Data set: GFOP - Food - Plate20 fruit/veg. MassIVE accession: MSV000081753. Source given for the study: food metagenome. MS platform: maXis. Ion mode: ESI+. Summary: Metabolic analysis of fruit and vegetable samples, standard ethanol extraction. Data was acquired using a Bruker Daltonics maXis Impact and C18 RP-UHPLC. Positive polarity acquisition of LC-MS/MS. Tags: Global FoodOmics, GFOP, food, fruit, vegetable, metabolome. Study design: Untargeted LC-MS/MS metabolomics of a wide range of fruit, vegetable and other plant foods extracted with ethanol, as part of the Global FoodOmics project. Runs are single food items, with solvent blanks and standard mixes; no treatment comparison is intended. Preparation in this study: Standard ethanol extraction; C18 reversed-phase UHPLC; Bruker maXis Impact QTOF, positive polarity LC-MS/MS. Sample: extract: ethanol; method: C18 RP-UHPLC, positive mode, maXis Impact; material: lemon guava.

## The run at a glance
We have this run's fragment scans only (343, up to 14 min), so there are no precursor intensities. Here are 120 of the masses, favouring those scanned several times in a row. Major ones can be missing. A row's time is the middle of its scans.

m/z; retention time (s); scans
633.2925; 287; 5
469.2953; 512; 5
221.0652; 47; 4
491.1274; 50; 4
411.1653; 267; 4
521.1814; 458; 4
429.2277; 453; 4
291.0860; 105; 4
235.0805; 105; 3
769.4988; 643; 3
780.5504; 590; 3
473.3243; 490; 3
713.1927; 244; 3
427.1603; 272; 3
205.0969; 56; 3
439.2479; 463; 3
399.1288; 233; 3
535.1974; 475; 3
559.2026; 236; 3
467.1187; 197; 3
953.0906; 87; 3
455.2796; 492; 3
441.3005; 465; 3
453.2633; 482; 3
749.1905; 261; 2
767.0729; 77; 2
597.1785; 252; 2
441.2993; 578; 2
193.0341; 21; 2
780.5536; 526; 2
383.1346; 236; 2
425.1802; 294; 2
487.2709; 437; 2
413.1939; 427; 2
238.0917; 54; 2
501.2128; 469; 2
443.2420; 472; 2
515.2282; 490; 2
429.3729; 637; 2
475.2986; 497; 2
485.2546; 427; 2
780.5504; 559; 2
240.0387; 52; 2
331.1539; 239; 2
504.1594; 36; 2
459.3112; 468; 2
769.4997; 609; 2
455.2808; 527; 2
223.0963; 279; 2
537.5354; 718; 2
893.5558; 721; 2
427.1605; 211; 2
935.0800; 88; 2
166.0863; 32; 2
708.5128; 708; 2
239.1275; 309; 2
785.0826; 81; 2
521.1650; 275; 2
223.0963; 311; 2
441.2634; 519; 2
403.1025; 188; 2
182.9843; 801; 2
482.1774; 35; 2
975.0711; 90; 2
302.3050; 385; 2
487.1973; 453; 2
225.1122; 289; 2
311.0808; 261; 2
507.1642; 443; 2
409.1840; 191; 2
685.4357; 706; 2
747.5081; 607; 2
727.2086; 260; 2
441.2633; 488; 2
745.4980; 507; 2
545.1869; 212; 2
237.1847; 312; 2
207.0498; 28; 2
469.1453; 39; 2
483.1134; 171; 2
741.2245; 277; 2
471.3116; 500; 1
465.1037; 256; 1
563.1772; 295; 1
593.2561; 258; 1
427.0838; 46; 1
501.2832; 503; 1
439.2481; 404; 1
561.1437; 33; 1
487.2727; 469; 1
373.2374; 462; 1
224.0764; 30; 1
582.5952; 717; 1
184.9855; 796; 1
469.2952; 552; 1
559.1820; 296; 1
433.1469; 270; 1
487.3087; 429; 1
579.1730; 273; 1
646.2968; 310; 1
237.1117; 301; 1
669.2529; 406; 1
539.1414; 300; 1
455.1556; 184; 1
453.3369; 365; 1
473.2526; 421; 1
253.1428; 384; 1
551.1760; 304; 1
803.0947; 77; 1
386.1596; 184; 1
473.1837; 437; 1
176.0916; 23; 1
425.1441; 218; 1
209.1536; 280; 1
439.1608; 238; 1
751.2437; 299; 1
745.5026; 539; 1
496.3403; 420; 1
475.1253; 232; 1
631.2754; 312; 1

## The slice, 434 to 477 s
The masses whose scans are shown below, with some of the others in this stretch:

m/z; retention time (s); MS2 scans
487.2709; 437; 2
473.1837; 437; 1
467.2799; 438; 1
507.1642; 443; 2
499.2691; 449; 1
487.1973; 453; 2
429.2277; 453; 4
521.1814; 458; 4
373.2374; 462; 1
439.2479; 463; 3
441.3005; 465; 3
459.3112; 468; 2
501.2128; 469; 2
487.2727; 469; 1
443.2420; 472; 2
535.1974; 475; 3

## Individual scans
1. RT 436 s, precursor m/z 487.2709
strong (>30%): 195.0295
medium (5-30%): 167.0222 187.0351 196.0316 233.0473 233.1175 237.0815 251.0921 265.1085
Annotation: Best ion formula, uncertain: C28H39O7+.
Assigned peaks:
  195.0295 = C9H7O5+
  233.1175 = C14H17O3+
  251.0921 = C13H15O5+
Chance of each structure for C28H38O7 [M+H]+:
  Macrocarpal N, CC(=O)CCC1C(C2C(=O)CCC2(C)C(CC(C)C)c2c(O)c(C=O)c(O)c(C=O)c2O)C1(C)C 0.15
  CC(=O)CCC1C(C2CC(C)(C(CC(C)C)c3c(O)c(C=O)c(O)c(C=O)c3O)CC2=O)C1(C)C 0.03
  something else 0.82

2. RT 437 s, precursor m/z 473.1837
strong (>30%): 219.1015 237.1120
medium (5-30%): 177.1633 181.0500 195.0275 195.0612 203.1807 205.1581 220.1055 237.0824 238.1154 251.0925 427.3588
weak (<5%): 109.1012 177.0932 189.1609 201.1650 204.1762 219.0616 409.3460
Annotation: Best ion formula, uncertain: C25H29O9+.
Assigned peaks:
  109.1012 = C8H13+
  177.1633 = C13H21+
  181.0500 = C9H9O4+
  195.0275 = C9H7O5+
  205.1581 = C14H21O+
  219.1015 = C13H15O3+
  237.1120 = C13H17O4+
  251.0925 = C13H15O5+

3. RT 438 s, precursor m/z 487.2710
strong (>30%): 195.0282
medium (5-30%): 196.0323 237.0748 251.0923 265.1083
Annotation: Best ion formula, uncertain: C28H39O7+.
Assigned peaks:
  195.0282 = C9H7O5+
  237.0748 = C12H13O5+
  251.0923 = C13H15O5+
  265.1083 = C14H17O5+
Chance of each structure for C28H38O7 [M+H]+:
  Macrocarpal N, CC(=O)CCC1C(C2C(=O)CCC2(C)C(CC(C)C)c2c(O)c(C=O)c(O)c(C=O)c2O)C1(C)C 0.15
  CC(=O)CCC1C(C2CC(C)(C(CC(C)C)c3c(O)c(C=O)c(O)c(C=O)c3O)CC2=O)C1(C)C 0.03
  something else 0.82

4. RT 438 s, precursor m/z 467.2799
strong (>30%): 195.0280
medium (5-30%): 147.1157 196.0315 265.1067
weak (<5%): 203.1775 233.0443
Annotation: Best ion formula, uncertain: C29H39O5+. Class: Prenol lipids.
Assigned peaks:
  147.1157 = C11H15+
  195.0280 = C9H7O5+
  203.1775 = C15H23+
  233.0443 = C12H9O5+
  265.1067 = C14H17O5+

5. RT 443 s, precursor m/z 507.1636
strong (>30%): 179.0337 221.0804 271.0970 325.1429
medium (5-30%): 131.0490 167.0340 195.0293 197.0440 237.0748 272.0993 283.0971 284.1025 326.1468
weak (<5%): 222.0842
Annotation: Ranked ion formulas (unconfirmed): C26H28NaO9+, score 0.23.

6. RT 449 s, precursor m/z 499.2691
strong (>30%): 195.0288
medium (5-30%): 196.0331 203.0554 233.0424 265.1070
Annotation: Best ion formula, uncertain: C29H39O7+.
Assigned peaks:
  195.0288 = C9H7O5+
  203.0554 = C8H11O6+
  233.0424 = C12H9O5+
  265.1070 = C14H17O5+

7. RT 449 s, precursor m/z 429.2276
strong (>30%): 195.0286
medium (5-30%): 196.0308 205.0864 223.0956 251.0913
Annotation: Ranked ion formulas (unconfirmed): C25H33O6+, score 0.78. The first would be C25H32O6 as [M+H]+. If C25H33O6+: fragment formulas: 251.0913 C13H15O5+, 223.0956 C12H15O4+, 205.0864 C12H13O3+, 195.0286 C9H7O5+.

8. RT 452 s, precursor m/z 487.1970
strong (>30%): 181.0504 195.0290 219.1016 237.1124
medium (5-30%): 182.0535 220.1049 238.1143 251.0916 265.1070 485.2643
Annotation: Best ion formula, uncertain: C26H31O9+.
Assigned peaks:
  181.0504 = C9H9O4+
  195.0290 = C9H7O5+
  219.1016 = C13H15O3+
  237.1124 = C13H17O4+
  251.0916 = C13H15O5+
  265.1070 = C14H17O5+

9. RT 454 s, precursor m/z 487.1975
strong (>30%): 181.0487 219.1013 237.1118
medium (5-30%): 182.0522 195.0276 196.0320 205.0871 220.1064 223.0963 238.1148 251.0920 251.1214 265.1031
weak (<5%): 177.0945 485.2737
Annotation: Best ion formula, uncertain: C26H31O9+.
Assigned peaks:
  181.0487 = C9H9O4+
  195.0276 = C9H7O5+
  219.1013 = C13H15O3+
  223.0963 = C12H15O4+
  237.1118 = C13H17O4+
  251.0920 = C13H15O5+

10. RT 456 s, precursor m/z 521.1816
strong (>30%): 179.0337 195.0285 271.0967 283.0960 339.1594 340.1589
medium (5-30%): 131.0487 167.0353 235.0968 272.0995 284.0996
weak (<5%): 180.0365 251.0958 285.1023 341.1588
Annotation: Best ion formula, uncertain: C29H29O9+.
Assigned peaks:
  131.0487 = C9H7O+
  179.0337 = C9H7O4+
  195.0285 = C9H7O5+
  235.0968 = C13H15O4+
  271.0967 = C16H15O4+
  283.0960 = C17H15O4+
  339.1594 = C21H23O4+ loss of C8H6O5

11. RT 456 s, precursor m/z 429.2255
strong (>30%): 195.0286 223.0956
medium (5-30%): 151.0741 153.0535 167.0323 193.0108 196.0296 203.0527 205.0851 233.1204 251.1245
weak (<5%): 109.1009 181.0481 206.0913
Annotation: Ranked ion formulas (unconfirmed): C23H34NaO6+, score 0.15.

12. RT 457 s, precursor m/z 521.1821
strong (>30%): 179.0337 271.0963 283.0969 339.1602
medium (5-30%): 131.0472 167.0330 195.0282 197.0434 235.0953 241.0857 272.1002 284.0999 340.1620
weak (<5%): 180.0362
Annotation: Best ion formula, uncertain: C29H29O9+.
Assigned peaks:
  167.0330 = C8H7O4+
  179.0337 = C9H7O4+
  195.0282 = C9H7O5+
  197.0434 = C9H9O5+
  235.0953 = C13H15O4+
  241.0857 = C15H13O3+
  271.0963 = C16H15O4+
  283.0969 = C17H15O4+
  339.1602 = C21H23O4+ loss of C8H6O5

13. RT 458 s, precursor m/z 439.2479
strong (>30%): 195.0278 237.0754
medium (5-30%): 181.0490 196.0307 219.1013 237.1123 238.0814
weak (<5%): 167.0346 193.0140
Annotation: Best ion formula, uncertain: C27H35O5+.
Assigned peaks:
  167.0346 = C8H7O4+
  181.0490 = C9H9O4+
  193.0140 = C9H5O5+
  195.0278 = C9H7O5+
  219.1013 = C13H15O3+
  237.0754 = C12H13O5+
  237.1123 = C13H17O4+

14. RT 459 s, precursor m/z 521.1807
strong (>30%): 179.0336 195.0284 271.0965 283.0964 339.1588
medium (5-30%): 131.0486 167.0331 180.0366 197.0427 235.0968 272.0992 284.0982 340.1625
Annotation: Best ion formula, uncertain: C29H29O9+.
Assigned peaks:
  131.0486 = C9H7O+
  167.0331 = C8H7O4+
  179.0336 = C9H7O4+
  195.0284 = C9H7O5+
  197.0427 = C9H9O5+
  235.0968 = C13H15O4+
  271.0965 = C16H15O4+
  283.0964 = C17H15O4+
  339.1588 = C21H23O4+ loss of C8H6O5

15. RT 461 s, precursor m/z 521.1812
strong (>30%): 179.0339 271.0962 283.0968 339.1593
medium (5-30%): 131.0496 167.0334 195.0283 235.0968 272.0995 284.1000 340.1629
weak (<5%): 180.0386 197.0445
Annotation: Best ion formula, uncertain: C29H29O9+.
Assigned peaks:
  131.0496 = C9H7O+
  167.0334 = C8H7O4+
  179.0339 = C9H7O4+
  195.0283 = C9H7O5+
  197.0445 = C9H9O5+
  235.0968 = C13H15O4+
  271.0962 = C16H15O4+
  283.0968 = C17H15O4+
  339.1593 = C21H23O4+ loss of C8H6O5

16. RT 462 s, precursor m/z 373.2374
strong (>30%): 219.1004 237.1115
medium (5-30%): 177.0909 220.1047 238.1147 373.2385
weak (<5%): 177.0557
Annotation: Ion C23H33O4+, likely [M+H]+ of C23H32O4; structure open.
Assigned peaks:
  177.0909 = C11H13O2+ loss of C12H20O2
  219.1004 = C13H15O3+ loss of C10H18O
  237.1115 = C13H17O4+ loss of C10H16
  373.2385 = C23H33O4+ precursor
Chance of each structure for C23H32O4 [M+H]+:
  CC(C)C(=O)C1=C(O)C2=C(OC3(C)C(C2)CC2CC3C2(C)C)C(C)(C)C1=O 0.08
  CC(C)C(=O)C1=C(O)C2=C(OC3(CC2)CCC2CC3C2(C)C)C(C)(C)C1=O 0.08
  something else 0.84

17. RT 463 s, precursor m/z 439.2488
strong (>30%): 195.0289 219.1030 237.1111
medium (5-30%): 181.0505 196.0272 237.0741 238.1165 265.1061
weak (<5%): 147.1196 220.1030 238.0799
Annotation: Best ion formula, uncertain: C27H35O5+.
Assigned peaks:
  195.0289 = C9H7O5+
  237.0741 = C12H13O5+
  237.1111 = C13H17O4+
  265.1061 = C14H17O5+ loss of C13H18

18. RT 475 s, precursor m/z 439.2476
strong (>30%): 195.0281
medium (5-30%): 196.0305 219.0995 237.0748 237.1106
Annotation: Best ion formula, uncertain: C27H35O5+.
Assigned peaks:
  195.0281 = C9H7O5+
  219.0995 = C13H15O3+
  237.0748 = C12H13O5+
  237.1106 = C13H17O4+

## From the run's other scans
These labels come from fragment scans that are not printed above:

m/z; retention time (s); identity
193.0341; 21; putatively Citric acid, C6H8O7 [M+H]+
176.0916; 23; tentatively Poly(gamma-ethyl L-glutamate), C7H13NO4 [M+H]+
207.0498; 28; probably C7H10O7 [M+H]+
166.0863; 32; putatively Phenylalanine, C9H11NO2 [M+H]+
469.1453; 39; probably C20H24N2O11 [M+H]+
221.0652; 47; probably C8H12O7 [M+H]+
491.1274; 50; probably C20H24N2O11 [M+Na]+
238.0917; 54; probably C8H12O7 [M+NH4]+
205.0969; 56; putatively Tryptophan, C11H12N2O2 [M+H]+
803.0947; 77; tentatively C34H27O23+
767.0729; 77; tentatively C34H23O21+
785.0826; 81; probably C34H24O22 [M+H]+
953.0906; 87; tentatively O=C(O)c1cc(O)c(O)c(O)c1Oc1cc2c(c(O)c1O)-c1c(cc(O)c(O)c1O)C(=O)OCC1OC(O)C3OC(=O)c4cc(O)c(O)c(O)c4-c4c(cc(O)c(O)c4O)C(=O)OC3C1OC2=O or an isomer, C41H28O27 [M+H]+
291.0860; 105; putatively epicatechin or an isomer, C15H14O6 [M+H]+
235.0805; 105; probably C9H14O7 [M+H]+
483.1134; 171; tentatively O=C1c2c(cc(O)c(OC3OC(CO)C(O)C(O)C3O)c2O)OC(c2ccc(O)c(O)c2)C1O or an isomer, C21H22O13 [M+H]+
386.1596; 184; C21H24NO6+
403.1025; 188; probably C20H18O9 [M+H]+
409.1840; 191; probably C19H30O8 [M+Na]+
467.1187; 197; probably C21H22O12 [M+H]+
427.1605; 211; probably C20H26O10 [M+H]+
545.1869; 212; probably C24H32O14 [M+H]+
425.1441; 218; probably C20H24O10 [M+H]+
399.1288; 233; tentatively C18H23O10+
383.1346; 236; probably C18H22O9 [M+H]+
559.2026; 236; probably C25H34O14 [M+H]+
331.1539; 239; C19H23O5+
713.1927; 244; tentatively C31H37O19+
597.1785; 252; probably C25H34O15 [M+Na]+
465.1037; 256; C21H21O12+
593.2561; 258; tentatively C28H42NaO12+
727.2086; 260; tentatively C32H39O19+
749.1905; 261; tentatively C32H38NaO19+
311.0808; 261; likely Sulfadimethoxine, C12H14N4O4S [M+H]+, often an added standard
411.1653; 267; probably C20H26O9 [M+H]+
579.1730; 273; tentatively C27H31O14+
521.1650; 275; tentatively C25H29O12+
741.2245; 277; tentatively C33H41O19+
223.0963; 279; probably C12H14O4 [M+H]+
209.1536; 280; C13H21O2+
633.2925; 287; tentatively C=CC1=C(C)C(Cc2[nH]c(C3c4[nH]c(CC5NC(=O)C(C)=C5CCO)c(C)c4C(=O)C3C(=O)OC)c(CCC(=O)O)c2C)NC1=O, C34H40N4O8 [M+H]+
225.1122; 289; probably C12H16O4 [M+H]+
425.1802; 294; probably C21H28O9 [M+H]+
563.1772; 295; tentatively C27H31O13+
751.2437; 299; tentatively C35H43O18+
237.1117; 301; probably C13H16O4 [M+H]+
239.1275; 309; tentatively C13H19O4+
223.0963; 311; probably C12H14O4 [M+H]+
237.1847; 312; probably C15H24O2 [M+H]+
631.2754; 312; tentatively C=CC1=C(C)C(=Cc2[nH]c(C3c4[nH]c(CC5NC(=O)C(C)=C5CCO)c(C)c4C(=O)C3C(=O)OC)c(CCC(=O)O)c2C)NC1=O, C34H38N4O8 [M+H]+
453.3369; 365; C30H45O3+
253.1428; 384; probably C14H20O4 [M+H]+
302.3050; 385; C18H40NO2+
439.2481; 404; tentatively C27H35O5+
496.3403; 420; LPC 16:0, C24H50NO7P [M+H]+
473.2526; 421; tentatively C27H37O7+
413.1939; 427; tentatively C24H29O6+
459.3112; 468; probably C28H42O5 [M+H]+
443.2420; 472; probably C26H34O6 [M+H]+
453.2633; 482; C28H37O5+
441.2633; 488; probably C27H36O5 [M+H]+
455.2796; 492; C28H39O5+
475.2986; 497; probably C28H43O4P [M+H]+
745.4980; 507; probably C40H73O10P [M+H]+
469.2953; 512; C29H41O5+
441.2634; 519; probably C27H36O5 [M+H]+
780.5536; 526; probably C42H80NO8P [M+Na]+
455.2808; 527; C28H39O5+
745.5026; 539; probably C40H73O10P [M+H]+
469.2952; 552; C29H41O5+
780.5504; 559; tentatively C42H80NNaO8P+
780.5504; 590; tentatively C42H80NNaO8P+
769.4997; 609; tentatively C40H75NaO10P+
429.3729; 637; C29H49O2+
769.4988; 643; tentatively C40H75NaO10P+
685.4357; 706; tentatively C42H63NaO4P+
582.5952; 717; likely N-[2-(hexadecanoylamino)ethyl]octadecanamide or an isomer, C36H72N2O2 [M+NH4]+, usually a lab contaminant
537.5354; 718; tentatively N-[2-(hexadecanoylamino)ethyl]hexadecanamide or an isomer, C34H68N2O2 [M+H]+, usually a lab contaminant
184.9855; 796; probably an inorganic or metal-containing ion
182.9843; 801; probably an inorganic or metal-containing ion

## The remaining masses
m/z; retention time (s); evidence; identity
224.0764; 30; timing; probably [M+NH4]+ of the molecule that gives 207.0498 (C7H10O7)
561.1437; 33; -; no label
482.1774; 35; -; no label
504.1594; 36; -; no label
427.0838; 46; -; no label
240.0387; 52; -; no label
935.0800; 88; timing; probably [M+H-H2O]+ of the molecule that gives 953.0906 (C41H28O27)
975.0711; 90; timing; probably [M+Na]+ of the molecule that gives 953.0906 (C41H28O27)
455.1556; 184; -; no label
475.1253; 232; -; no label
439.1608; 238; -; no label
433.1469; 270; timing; probably [M+Na]+ of the molecule that gives 411.1653 (C20H26O9)
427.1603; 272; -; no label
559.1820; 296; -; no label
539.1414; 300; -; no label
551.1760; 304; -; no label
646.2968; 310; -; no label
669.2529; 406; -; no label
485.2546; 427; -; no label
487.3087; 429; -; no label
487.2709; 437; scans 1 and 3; tentatively C28H39O7+
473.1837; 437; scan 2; tentatively C25H29O9+
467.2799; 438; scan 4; tentatively C29H39O5+
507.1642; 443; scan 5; no label
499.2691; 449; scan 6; tentatively C29H39O7+
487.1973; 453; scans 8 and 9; tentatively C26H31O9+
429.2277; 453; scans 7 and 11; no label
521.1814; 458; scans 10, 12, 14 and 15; tentatively C29H29O9+
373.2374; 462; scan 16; probably C23H32O4 [M+H]+
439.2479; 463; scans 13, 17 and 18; tentatively C27H35O5+
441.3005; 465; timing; probably [M+H-H2O]+ of the molecule that gives 459.3112 (C28H42O5)
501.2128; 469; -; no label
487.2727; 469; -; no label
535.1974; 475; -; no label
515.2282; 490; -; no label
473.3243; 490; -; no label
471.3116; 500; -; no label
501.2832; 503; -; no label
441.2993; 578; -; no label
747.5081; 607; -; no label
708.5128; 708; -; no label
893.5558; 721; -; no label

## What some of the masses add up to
- At 28 s, 2 masses probably come from one molecule, C7H10O7: 207.0498 [M+H]+ and 224.0764 [M+NH4]+.
- At 87 s, 3 masses probably come from one molecule, tentatively O=C(O)c1cc(O)c(O)c(O)c1Oc1cc2c(c(O)c1O)-c1c(cc(O)c(O)c1O)C(=O)OCC1OC(O)C3OC(=O)c4cc(O)c(O)c(O)c4-c4c(cc(O)c(O)c4O)C(=O)OC3C1OC2=O or an isomer (C41H28O27): 953.0906 [M+H]+, 975.0711 [M+Na]+ and 935.0800 [M+H-H2O]+.
- At 267 s, 2 masses probably come from one molecule, C20H26O9: 411.1653 [M+H]+ and 433.1469 [M+Na]+.
- At 468 s, 2 masses probably come from one molecule, C28H42O5: 459.3112 [M+H]+ and 441.3005 [M+H-H2O]+.